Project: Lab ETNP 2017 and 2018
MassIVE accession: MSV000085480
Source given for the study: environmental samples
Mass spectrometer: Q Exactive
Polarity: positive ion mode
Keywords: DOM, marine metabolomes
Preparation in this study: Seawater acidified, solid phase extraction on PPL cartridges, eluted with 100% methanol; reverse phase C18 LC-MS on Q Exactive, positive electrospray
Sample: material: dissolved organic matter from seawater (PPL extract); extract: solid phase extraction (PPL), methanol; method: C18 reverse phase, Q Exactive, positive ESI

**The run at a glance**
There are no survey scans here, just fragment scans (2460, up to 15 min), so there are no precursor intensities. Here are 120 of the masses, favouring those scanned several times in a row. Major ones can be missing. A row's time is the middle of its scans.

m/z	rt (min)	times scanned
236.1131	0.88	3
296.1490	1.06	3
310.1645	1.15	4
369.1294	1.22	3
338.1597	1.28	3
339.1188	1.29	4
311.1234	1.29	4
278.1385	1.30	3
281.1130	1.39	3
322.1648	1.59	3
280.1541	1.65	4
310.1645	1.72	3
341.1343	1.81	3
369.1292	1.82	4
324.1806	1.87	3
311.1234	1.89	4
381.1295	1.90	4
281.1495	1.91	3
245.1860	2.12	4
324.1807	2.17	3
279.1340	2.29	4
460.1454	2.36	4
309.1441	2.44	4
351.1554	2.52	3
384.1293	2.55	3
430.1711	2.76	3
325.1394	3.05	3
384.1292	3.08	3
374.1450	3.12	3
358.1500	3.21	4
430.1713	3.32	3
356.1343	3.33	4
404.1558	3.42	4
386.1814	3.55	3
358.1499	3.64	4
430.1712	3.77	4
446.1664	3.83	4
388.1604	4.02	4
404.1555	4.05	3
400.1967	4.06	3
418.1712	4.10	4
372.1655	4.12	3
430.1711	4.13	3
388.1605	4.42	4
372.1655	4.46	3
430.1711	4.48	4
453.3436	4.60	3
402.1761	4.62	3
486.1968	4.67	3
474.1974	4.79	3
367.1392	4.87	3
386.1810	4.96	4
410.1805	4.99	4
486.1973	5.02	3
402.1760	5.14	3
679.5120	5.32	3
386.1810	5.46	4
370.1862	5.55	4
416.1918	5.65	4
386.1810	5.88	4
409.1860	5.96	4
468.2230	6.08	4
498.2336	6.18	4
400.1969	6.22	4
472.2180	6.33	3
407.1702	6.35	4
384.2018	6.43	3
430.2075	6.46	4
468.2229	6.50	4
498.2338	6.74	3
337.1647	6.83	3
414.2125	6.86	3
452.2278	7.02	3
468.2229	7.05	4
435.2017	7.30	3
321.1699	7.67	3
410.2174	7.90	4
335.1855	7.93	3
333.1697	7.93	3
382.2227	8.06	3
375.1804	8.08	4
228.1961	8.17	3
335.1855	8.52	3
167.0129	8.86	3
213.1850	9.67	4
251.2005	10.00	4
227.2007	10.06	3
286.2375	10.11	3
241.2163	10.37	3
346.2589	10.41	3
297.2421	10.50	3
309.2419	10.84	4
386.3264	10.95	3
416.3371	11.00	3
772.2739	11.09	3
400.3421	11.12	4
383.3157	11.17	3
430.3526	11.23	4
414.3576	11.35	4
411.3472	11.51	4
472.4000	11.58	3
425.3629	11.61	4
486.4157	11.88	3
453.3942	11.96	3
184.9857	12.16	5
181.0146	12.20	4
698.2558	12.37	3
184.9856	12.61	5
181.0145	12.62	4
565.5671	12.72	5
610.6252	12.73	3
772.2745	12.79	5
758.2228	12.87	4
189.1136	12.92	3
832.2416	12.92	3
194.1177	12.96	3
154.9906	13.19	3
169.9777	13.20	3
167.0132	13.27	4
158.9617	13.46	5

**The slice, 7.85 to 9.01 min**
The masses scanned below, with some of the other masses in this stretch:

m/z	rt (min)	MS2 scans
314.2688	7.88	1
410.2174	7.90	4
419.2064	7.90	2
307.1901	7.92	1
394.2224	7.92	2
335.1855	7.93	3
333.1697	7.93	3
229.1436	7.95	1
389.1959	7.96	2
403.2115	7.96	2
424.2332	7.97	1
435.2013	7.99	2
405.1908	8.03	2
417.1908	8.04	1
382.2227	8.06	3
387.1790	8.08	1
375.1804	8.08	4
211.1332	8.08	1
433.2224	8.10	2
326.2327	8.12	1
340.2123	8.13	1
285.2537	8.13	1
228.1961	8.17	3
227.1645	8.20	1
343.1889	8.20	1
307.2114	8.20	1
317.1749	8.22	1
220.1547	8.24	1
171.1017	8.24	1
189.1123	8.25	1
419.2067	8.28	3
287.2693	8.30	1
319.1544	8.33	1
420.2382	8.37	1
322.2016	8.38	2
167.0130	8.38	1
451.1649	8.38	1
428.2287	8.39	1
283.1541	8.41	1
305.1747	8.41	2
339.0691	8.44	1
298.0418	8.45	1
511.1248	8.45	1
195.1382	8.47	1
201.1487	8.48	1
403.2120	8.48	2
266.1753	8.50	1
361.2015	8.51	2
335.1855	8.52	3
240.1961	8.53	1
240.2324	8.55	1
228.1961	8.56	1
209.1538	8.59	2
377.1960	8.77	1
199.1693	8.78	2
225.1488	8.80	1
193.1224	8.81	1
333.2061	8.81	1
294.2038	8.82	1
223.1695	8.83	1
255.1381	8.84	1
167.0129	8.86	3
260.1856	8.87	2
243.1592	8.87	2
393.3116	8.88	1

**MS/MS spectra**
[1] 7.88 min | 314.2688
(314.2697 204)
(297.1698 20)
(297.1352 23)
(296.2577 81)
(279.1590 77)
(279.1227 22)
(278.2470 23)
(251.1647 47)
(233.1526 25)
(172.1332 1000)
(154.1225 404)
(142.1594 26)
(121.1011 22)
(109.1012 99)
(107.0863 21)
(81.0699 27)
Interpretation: C18H36NO3+; most likely C18H35NO3 as [M+H]+. No structure assigned. Estimated probability 0.83.
Assigned peaks: 109.1012 C8H13+; 154.1225 C9H16NO+; 172.1332 C9H18NO2+; 296.2577 C18H34NO2+ (loss of H2O); 314.2697 C18H36NO3+ (precursor)

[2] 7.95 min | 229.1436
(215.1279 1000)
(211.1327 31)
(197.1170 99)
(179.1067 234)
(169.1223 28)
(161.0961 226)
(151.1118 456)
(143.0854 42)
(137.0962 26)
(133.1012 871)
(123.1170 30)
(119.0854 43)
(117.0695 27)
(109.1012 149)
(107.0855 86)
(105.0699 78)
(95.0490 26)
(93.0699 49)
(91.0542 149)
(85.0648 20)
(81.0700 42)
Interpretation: C12H21O4+; most likely C12H20O4 as [M+H]+. No structure assigned. Estimated probability 0.99.
Assigned peaks: 81.0700 C6H9+; 91.0542 C7H7+; 93.0699 C7H9+; 105.0699 C8H9+; 107.0855 C8H11+; 109.1012 C8H13+; 119.0854 C9H11+; 133.1012 C10H13+; 143.0854 C11H11+; 151.1118 C10H15O+ (loss of C2H6O3); 161.0961 C11H13O+; 179.1067 C11H15O2+; 197.1170 C11H17O3+ (loss of CH4O); 215.1279 C11H19O4+ (loss of CH2)

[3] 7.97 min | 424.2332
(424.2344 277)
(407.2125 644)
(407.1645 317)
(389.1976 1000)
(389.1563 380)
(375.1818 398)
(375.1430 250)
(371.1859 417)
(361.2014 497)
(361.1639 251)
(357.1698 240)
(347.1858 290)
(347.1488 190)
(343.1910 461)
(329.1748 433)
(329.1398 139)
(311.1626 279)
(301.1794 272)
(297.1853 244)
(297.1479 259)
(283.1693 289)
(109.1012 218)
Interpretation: C22H34NO7+; most likely C22H30O7 as [M+NH4]+. No structure assigned. Estimated probability 0.95.
Assigned peaks: 109.1012 C8H13+; 283.1693 C19H23O2+; 297.1479 C19H21O3+; 297.1853 C20H25O2+; 301.1794 C19H25O3+; 311.1626 C20H23O3+; 329.1398 C19H21O5+; 329.1748 C20H25O4+; 343.1910 C21H27O4+; 347.1488 C19H23O6+; 347.1858 C20H27O5+ (loss of C2H7NO2); 357.1698 C21H25O5+; 361.1639 C20H25O6+; 361.2014 C21H29O5+ (loss of CH5NO2); 371.1859 C22H27O5+ (loss of 2 H2O + NH3); 375.1818 C21H27O6+; 389.1976 C22H29O6+ (loss of H2O + NH3); 424.2344 C22H34NO7+ (precursor)

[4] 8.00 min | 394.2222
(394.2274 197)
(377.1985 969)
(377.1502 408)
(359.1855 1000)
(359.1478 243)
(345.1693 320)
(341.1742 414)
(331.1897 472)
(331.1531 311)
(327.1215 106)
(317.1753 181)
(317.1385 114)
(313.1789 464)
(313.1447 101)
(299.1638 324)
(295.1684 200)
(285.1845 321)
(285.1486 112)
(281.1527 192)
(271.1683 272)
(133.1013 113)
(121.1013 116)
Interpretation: C21H32NO6+; most likely C21H28O6 as [M+NH4]+. No structure assigned. Estimated probability 0.98.
Assigned peaks: 121.1013 C9H13+; 133.1013 C10H13+; 271.1683 C18H23O2+; 281.1527 C19H21O2+; 285.1486 C18H21O3+; 285.1845 C19H25O2+; 295.1684 C20H23O2+; 299.1638 C19H23O3+; 313.1447 C19H21O4+; 313.1789 C20H25O3+; 317.1385 C18H21O5+; 317.1753 C19H25O4+ (loss of C2H7NO2); 331.1531 C19H23O5+; 331.1897 C20H27O4+ (loss of CH5NO2); 341.1742 C21H25O4+ (loss of 2 H2O + NH3); 345.1693 C20H25O5+; 359.1855 C21H27O5+ (loss of H2O + NH3)

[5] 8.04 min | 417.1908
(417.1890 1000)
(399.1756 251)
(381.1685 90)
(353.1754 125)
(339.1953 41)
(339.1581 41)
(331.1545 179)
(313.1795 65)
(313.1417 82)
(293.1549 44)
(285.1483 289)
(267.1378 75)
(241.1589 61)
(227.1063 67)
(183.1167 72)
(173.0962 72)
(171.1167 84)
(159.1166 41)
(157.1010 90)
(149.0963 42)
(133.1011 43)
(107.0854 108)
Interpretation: Ion formula C23H29O7+; adduct and structure open. Estimated probability 0.99.
Assigned peaks: 107.0854 C8H11+; 133.1011 C10H13+; 149.0963 C10H13O+; 157.1010 C12H13+; 159.1166 C12H15+; 171.1167 C13H15+; 173.0962 C12H13O+; 183.1167 C14H15+; 227.1063 C15H15O2+; 241.1589 C17H21O+; 267.1378 C18H19O2+; 285.1483 C18H21O3+; 293.1549 C20H21O2+; 313.1417 C19H21O4+; 313.1795 C20H25O3+; 331.1545 C19H23O5+ (loss of C4H6O2); 339.1581 C21H23O4+ (loss of C2H6O3); 339.1953 C22H27O3+ (loss of CH2O4); 353.1754 C22H25O4+ (loss of CH2O2 + H2O); 381.1685 C23H25O5+ (loss of 2 H2O); 417.1890 C23H29O7+ (precursor)

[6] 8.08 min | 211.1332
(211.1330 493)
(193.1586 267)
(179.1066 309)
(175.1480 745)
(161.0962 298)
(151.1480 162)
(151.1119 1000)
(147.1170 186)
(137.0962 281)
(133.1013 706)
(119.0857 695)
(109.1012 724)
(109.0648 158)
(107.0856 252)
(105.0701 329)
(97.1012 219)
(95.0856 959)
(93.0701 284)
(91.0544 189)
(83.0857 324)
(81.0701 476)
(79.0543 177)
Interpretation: Ion formula C12H19O3+; adduct and structure open. Estimated probability 1.00.
Assigned peaks: 79.0543 C6H7+; 81.0701 C6H9+; 83.0857 C6H11+; 91.0544 C7H7+; 93.0701 C7H9+; 95.0856 C7H11+; 97.1012 C7H13+; 105.0701 C8H9+; 107.0856 C8H11+; 109.0648 C7H9O+; 109.1012 C8H13+; 119.0857 C9H11+ (loss of C3H8O3); 133.1013 C10H13+ (loss of C2H6O3); 137.0962 C9H13O+ (loss of C3H6O2); 147.1170 C11H15+ (loss of CH2O2 + H2O); 151.1119 C10H15O+ (loss of C2H4O2); 161.0962 C11H13O+; 179.1066 C11H15O2+ (loss of CH4O); 211.1330 C12H19O3+ (precursor)

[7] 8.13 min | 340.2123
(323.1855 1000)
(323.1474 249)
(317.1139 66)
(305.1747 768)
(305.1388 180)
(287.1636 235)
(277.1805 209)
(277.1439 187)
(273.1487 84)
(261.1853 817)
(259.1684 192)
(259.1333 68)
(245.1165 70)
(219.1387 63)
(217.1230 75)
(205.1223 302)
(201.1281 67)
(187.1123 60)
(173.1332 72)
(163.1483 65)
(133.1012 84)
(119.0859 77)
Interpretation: C18H30NO5+; most likely C18H26O5 as [M+NH4]+. No structure assigned. Estimated probability 0.96.
Assigned peaks: 119.0859 C9H11+; 133.1012 C10H13+; 163.1483 C12H19+; 173.1332 C13H17+; 187.1123 C13H15O+; 205.1223 C13H17O2+; 219.1387 C14H19O2+; 245.1165 C15H17O3+; 259.1333 C16H19O3+; 259.1684 C17H23O2+; 261.1853 C17H25O2+ (loss of CH5NO3); 273.1487 C17H21O3+; 277.1439 C16H21O4+; 277.1805 C17H25O3+ (loss of CH5NO2); 287.1636 C18H23O3+ (loss of 2 H2O + NH3); 305.1747 C18H25O4+ (loss of H2O + NH3); 323.1855 C18H27O5+ (loss of NH3)

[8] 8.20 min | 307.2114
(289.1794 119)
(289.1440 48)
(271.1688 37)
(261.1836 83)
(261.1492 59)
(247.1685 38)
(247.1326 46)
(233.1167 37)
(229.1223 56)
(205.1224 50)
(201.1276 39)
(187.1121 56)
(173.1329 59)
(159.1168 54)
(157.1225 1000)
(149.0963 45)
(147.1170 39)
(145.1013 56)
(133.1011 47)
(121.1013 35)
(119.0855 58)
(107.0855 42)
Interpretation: C15H31O6+; most likely C15H30O6 as [M+H]+. No structure assigned. Estimated probability 0.95.
Ranked candidates for C15H30O6 [M+H]+: 2-[2-[2-(2-hydroxyethoxy)ethoxy]ethoxy]ethyl heptanoate, CCCCCCC(=O)OCCOCCOCCOCCO (34%); none of these (66%)
Assigned peaks: 107.0855 C8H11+; 119.0855 C9H11+; 133.1011 C10H13+; 145.1013 C11H13+; 149.0963 C10H13O+; 157.1225 C9H17O2+; 159.1168 C12H15+; 173.1329 C13H17+; 205.1224 C13H17O2+

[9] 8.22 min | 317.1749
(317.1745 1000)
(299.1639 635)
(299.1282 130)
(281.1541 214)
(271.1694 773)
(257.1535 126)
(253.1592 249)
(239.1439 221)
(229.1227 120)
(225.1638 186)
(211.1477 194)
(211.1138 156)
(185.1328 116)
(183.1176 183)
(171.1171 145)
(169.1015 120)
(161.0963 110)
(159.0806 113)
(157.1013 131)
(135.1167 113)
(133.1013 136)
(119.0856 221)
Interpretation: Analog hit: Psilostachyin B | C=C1C(=O)OC2C1CCC(C)=C1CCC(=O)OC12C | [M+H]+ | delta +54.0470 | +C4H6. Likely C19H24O4, observed as [M+H]+. The formula is firmer than the structure.
Assigned peaks: 119.0856 C9H11+; 133.1013 C10H13+; 135.1167 C10H15+; 157.1013 C12H13+; 161.0963 C11H13O+; 169.1015 C13H13+; 171.1171 C13H15+; 183.1176 C14H15+; 185.1328 C14H17+; 211.1477 C16H19+; 225.1638 C17H21+ (loss of C2H4O4); 229.1227 C15H17O2+ (loss of C4H8O2); 239.1439 C17H19O+ (loss of C2H6O3); 253.1592 C18H21O+ (loss of CH2O2 + H2O); 257.1535 C17H21O2+ (loss of C2H4O2); 271.1694 C18H23O2+ (loss of CH2O2); 281.1541 C19H21O2+ (loss of 2 H2O); 299.1639 C19H23O3+ (loss of H2O); 317.1745 C19H25O4+ (precursor)

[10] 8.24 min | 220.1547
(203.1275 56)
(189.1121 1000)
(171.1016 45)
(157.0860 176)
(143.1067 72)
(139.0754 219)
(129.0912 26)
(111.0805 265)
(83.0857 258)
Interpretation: C10H22NO4+; most likely C10H18O4 as [M+NH4]+. No structure assigned. Estimated probability 0.99. Likely class: Fatty Acyls.
Ranked candidates for C10H18O4 [M+NH4]+: Dimethyl suberate, COC(=O)CCCCCCC(=O)OC (43%); COC(=O)CCCCCCCC(=O)O (4%); Sebacic acid, O=C(O)CCCCCCCCC(=O)O (3%); none of these (50%)
Assigned peaks: 83.0857 C6H11+; 111.0805 C7H11O+; 139.0754 C8H11O2+; 143.1067 C8H15O2+ (loss of C2H7NO2); 157.0860 C8H13O3+; 171.1016 C9H15O3+; 189.1121 C9H17O4+ (loss of CH5N); 203.1275 C10H19O4+ (loss of NH3)

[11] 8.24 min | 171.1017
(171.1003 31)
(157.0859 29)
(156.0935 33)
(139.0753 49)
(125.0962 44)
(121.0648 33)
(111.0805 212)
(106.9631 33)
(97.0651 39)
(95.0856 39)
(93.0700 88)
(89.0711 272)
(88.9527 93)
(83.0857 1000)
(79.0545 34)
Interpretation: Ion formula C9H15O3+; adduct and structure open. Estimated probability 1.00.
Assigned peaks: 83.0857 C6H11+ (loss of C3H4O3); 93.0700 C7H9+ (loss of C2H6O3); 111.0805 C7H11O+ (loss of C2H4O2); 125.0962 C8H13O+ (loss of CH2O2); 139.0753 C8H11O2+ (loss of CH4O); 171.1003 C9H15O3+ (precursor)

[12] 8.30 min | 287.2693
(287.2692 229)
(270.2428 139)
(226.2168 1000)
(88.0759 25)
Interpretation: C16H35N2O2+; most likely C16H34N2O2 as [M+H]+. No structure assigned. Estimated probability 0.99.
Ranked candidates for C16H34N2O2 [M+H]+: N-[2-(2-hydroxyethylamino)ethyl]dodecanamide, CCCCCCCCCCCC(=O)NCCNCCO (23%); none of these (77%)
Assigned peaks: 226.2168 C14H28NO+ (loss of C2H7NO); 270.2428 C16H32NO2+ (loss of NH3); 287.2692 C16H35N2O2+ (precursor)

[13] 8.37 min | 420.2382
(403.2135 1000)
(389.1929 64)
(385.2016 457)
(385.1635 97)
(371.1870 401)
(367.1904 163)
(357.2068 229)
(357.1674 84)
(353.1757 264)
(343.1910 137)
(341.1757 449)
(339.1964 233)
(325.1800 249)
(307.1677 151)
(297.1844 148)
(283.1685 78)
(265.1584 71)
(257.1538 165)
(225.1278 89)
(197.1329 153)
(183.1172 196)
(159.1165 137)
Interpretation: C23H34NO6+; most likely C23H30O6 as [M+NH4]+. No structure assigned. Estimated probability 0.92.
Assigned peaks: 159.1165 C12H15+; 183.1172 C14H15+; 197.1329 C15H17+; 225.1278 C16H17O+; 257.1538 C17H21O2+; 283.1685 C19H23O2+; 297.1844 C20H25O2+; 307.1677 C21H23O2+; 325.1800 C21H25O3+; 339.1964 C22H27O3+; 341.1757 C21H25O4+; 343.1910 C21H27O4+ (loss of C2H7NO2); 353.1757 C22H25O4+; 357.2068 C22H29O4+ (loss of CH5NO2); 367.1904 C23H27O4+ (loss of 2 H2O + NH3); 371.1870 C22H27O5+; 385.2016 C23H29O5+ (loss of H2O + NH3); 403.2135 C23H31O6+ (loss of NH3)

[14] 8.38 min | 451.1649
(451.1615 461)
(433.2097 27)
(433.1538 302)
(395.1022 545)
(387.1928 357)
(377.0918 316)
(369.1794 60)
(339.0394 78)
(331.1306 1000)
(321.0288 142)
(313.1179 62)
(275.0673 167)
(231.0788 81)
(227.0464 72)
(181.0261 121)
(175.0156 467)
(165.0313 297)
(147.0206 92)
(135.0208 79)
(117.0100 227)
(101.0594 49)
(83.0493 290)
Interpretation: Tentative composition C19H33O8P2+. Estimated probability 0.61.
Assigned peaks: 83.0493 C5H7O+; 101.0594 C5H9O2+; 135.0208 C4H8O3P+; 147.0206 C5H8O3P+; 165.0313 C5H10O4P+; 175.0156 C6H8O4P+; 181.0261 C5H10O5P+; 227.0464 C10H12O4P+; 231.0788 C10H16O4P+; 321.0288 C11H15O7P2+; 339.0394 C11H17O8P2+; 377.0918 C15H23O7P2+ (loss of C4H10O); 395.1022 C15H25O8P2+ (loss of C4H8); 433.1538 C19H31O7P2+ (loss of H2O); 451.1615 C19H33O8P2+ (precursor)

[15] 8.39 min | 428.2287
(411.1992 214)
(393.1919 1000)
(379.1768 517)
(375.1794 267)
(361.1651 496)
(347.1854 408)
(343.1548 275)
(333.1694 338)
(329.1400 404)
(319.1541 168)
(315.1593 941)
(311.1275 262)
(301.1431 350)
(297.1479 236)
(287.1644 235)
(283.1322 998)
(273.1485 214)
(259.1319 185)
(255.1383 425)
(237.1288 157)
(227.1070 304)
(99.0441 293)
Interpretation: C21H34NO8+; most likely C21H30O8 as [M+NH4]+. No structure assigned. Estimated probability 0.97.
Assigned peaks: 99.0441 C5H7O2+; 227.1070 C15H15O2+; 283.1322 C18H19O3+; 287.1644 C18H23O3+; 297.1479 C19H21O3+; 301.1431 C18H21O4+; 311.1275 C19H19O4+; 315.1593 C19H23O4+; 319.1541 C18H23O5+; 329.1400 C19H21O5+; 333.1694 C19H25O5+; 343.1548 C20H23O5+; 347.1854 C20H27O5+; 361.1651 C20H25O6+; 375.1794 C21H27O6+ (loss of 2 H2O + NH3); 379.1768 C20H27O7+; 393.1919 C21H29O7+ (loss of H2O + NH3); 411.1992 C21H31O8+ (loss of NH3)

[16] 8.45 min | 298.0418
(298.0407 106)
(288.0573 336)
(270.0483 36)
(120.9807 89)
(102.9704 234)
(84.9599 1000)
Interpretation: Likely inorganic or metal-containing ion. Estimated probability 0.80.

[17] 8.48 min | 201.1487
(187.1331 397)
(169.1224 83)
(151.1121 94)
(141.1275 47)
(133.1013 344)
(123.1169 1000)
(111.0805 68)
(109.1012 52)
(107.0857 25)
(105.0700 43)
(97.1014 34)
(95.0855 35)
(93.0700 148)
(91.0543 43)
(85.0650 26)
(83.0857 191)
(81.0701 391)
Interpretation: C11H21O3+; most likely C11H20O3 as [M+H]+. No structure assigned. Estimated probability 0.93.
Assigned peaks: 81.0701 C6H9+; 83.0857 C6H11+; 91.0543 C7H7+; 93.0700 C7H9+; 105.0700 C8H9+; 109.1012 C8H13+ (loss of C3H8O3); 111.0805 C7H11O+ (loss of C4H10O2); 123.1169 C9H15+ (loss of C2H6O3); 133.1013 C10H13+; 141.1275 C9H17O+ (loss of C2H4O2); 151.1121 C10H15O+; 169.1224 C10H17O2+ (loss of CH4O); 187.1331 C10H19O3+ (loss of CH2)

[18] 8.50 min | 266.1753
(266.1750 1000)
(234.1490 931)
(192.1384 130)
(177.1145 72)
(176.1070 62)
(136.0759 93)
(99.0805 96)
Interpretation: Ion formula C15H24NO3+; adduct and structure open. Estimated probability 1.00.
Assigned peaks: 99.0805 C6H11O+; 136.0759 C8H10NO+; 176.1070 C11H14NO+ (loss of C4H10O2); 192.1384 C12H18NO+ (loss of C3H6O2); 234.1490 C14H20NO2+ (loss of CH4O); 266.1750 C15H24NO3+ (precursor)

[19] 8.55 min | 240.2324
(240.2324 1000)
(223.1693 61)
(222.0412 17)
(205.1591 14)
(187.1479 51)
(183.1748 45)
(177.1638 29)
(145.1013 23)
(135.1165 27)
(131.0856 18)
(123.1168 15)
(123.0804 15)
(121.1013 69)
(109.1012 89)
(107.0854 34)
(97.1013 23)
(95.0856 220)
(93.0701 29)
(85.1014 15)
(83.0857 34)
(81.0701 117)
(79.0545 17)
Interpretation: Ion formula C15H30NO+; adduct and structure open. Estimated probability 0.99.
Assigned peaks: 79.0545 C6H7+; 81.0701 C6H9+; 83.0857 C6H11+; 85.1014 C6H13+; 93.0701 C7H9+; 95.0856 C7H11+; 97.1013 C7H13+; 107.0854 C8H11+; 109.1012 C8H13+; 121.1013 C9H13+; 123.0804 C8H11O+; 123.1168 C9H15+; 177.1638 C13H21+; 183.1748 C12H23O+ (loss of C3H7N); 240.2324 C15H30NO+ (precursor)

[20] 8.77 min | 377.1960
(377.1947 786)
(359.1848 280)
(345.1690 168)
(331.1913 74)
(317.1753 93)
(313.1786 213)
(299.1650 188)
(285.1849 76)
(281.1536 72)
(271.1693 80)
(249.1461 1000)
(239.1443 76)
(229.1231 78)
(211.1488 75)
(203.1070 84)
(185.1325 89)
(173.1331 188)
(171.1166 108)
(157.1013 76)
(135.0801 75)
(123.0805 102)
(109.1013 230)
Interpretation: Ion formula C21H29O6+; adduct and structure open. Estimated probability 0.99.
Assigned peaks: 109.1013 C8H13+; 123.0805 C8H11O+; 135.0801 C9H11O+; 157.1013 C12H13+; 171.1166 C13H15+; 173.1331 C13H17+; 185.1325 C14H17+; 203.1070 C13H15O2+; 211.1488 C16H19+; 229.1231 C15H17O2+; 239.1443 C17H19O+; 271.1693 C18H23O2+; 281.1536 C19H21O2+; 285.1849 C19H25O2+ (loss of C2H4O4); 299.1650 C19H23O3+ (loss of C2H6O3); 313.1786 C20H25O3+ (loss of CH2O2 + H2O); 317.1753 C19H25O4+ (loss of C2H4O2); 331.1913 C20H27O4+ (loss of CH2O2); 345.1690 C20H25O5+ (loss of CH4O); 359.1848 C21H27O5+ (loss of H2O); 377.1947 C21H29O6+ (precursor)

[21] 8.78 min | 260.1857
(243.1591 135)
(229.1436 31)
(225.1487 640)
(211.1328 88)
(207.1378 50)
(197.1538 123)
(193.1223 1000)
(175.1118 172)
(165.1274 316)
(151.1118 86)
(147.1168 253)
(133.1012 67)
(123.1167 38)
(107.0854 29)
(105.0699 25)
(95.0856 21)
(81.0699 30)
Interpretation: Ion formula C13H26NO4+; adduct and structure open. Estimated probability 1.00.
Assigned peaks: 133.1012 C10H13+; 147.1168 C11H15+; 151.1118 C10H15O+; 165.1274 C11H17O+; 175.1118 C12H15O+; 193.1223 C12H17O2+; 197.1538 C12H21O2+ (loss of CH5NO2); 207.1378 C13H19O2+ (loss of 2 H2O + NH3); 211.1328 C12H19O3+; 225.1487 C13H21O3+ (loss of H2O + NH3); 243.1591 C13H23O4+ (loss of NH3)

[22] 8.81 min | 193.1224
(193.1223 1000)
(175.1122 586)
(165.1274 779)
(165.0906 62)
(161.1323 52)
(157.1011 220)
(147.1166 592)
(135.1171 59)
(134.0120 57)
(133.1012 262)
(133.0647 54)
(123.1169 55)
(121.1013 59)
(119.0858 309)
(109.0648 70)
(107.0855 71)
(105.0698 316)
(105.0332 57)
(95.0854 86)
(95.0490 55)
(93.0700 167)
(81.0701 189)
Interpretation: Ion formula C12H17O2+; adduct and structure open. Estimated probability 1.00.
Assigned peaks: 81.0701 C6H9+; 93.0700 C7H9+; 95.0490 C6H7O+ (loss of C6H10O); 95.0854 C7H11+ (loss of C5H6O2); 105.0332 C7H5O+ (loss of C5H12O); 105.0698 C8H9+ (loss of C4H8O2); 107.0855 C8H11+ (loss of C4H6O2); 109.0648 C7H9O+ (loss of C5H8O); 119.0858 C9H11+ (loss of C3H6O2); 121.1013 C9H13+ (loss of C3H4O2); 123.1169 C9H15+ (loss of C3H2O2); 133.0647 C9H9O+ (loss of C3H8O); 133.1012 C10H13+ (loss of C2H4O2); 135.1171 C10H15+ (loss of C2H2O2); 147.1166 C11H15+ (loss of CH2O2); 157.1011 C12H13+ (loss of 2 H2O); 165.0906 C10H13O2+ (loss of C2H4); 165.1274 C11H17O+ (loss of CO); 175.1122 C12H15O+ (loss of H2O); 193.1223 C12H17O2+ (precursor)

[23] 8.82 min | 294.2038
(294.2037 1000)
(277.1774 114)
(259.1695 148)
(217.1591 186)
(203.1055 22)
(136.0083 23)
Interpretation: C15H29NNaO3+; most likely C15H29NO3 as [M+Na]+. No structure assigned. Another ion of the same compound would help confirm this. Estimated probability 0.91.
Assigned peaks: 217.1591 C15H21O+; 277.1774 C15H26NaO3+ (loss of NH3); 294.2037 C15H29NNaO3+ (precursor)

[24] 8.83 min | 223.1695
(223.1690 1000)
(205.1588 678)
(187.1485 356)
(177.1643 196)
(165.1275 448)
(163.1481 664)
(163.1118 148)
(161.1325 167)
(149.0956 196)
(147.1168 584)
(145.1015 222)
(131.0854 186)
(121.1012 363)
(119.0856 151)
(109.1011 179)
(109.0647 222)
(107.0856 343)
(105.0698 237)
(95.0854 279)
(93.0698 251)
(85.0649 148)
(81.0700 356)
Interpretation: Ion formula C14H23O2+; adduct and structure open. Estimated probability 1.00.
Assigned peaks: 81.0700 C6H9+; 85.0649 C5H9O+; 93.0698 C7H9+; 95.0854 C7H11+; 105.0698 C8H9+; 107.0856 C8H11+; 109.0647 C7H9O+; 109.1011 C8H13+; 119.0856 C9H11+; 121.1012 C9H13+; 145.1015 C11H13+; 147.1168 C11H15+ (loss of C3H8O2); 149.0956 C10H13O+ (loss of C4H10O); 161.1325 C12H17+ (loss of C2H6O2); 163.1118 C11H15O+ (loss of C3H8O); 163.1481 C12H19+ (loss of C2H4O2); 165.1275 C11H17O+ (loss of C3H6O); 177.1643 C13H21+ (loss of CH2O2); 187.1485 C14H19+ (loss of 2 H2O); 205.1588 C14H21O+ (loss of H2O); 223.1690 C14H23O2+ (precursor)

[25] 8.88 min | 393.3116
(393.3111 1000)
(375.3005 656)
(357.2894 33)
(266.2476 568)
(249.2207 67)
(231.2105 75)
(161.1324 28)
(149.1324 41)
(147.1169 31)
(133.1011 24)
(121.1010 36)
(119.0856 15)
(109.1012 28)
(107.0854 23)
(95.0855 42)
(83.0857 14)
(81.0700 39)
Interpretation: Ion formula C23H41N2O3+; adduct and structure open. Estimated probability 0.97.
Assigned peaks: 81.0700 C6H9+; 95.0855 C7H11+; 109.1012 C8H13+; 121.1010 C9H13+; 147.1169 C11H15+; 149.1324 C11H17+; 161.1324 C12H17+; 231.2105 C17H27+; 249.2207 C17H29O+; 266.2476 C17H32NO+; 357.2894 C23H37N2O+ (loss of 2 H2O); 375.3005 C23H39N2O2+ (loss of H2O); 393.3111 C23H41N2O3+ (precursor)

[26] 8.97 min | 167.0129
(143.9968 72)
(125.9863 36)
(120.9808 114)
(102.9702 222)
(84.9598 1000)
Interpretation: Likely inorganic or metal-containing ion. Estimated probability 0.80.

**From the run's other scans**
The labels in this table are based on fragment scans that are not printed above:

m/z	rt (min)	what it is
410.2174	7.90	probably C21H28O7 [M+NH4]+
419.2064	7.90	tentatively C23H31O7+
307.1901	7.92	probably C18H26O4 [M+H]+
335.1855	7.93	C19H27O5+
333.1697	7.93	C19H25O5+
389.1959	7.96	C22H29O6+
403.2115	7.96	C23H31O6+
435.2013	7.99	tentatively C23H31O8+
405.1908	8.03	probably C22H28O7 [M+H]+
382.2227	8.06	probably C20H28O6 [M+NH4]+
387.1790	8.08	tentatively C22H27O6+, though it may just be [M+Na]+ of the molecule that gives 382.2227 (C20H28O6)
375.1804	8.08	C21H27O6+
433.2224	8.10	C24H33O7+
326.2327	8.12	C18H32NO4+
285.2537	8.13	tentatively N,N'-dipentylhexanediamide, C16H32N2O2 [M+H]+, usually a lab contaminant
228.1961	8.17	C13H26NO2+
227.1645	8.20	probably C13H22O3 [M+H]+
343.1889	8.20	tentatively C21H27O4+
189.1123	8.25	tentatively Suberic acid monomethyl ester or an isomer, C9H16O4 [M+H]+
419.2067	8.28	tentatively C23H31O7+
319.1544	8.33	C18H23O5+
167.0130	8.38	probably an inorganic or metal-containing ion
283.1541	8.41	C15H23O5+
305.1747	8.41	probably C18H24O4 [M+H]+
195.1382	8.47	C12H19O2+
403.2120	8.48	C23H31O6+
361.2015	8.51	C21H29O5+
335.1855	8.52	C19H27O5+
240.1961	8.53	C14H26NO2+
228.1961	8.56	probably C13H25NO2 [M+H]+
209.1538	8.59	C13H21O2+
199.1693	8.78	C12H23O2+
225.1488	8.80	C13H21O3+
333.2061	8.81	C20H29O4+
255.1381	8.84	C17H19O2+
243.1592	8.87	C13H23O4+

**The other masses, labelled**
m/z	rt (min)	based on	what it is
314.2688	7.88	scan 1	probably C18H35NO3 [M+H]+
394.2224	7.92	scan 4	probably C21H28O6 [M+NH4]+
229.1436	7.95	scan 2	probably C12H20O4 [M+H]+
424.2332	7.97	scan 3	probably C22H30O7 [M+NH4]+
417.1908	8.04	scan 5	C23H29O7+
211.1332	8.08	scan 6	C12H19O3+
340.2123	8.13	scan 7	probably C18H26O5 [M+NH4]+
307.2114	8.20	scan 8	probably C15H30O6 [M+H]+
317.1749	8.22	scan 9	probably C19H24O4 [M+H]+
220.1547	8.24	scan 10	probably C10H18O4 [M+NH4]+
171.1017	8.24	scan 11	C9H15O3+
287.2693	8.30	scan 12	probably C16H34N2O2 [M+H]+
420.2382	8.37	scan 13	probably C23H30O6 [M+NH4]+
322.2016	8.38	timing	probably [M+NH4]+ of the molecule that gives 305.1747 (C18H24O4)
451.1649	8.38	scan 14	tentatively C19H33O8P2+
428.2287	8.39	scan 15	probably C21H30O8 [M+NH4]+
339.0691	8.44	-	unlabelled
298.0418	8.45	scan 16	probably an inorganic or metal-containing ion
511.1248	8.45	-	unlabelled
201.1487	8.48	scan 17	probably C11H20O3 [M+H]+
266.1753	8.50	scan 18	C15H24NO3+
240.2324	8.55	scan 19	C15H30NO+
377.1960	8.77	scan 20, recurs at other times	C21H29O6+ (perhaps background, or a peak's tail)
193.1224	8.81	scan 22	C12H17O2+
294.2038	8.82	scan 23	probably C15H29NO3 [M+Na]+
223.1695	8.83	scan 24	C14H23O2+
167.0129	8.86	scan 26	probably an inorganic or metal-containing ion
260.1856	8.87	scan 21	C13H26NO4+
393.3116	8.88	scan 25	C23H41N2O3+

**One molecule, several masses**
- At 8.41 min, 2 masses probably come from one molecule, C18H24O4: 305.1747 [M+H]+ and 322.2016 [M+NH4]+.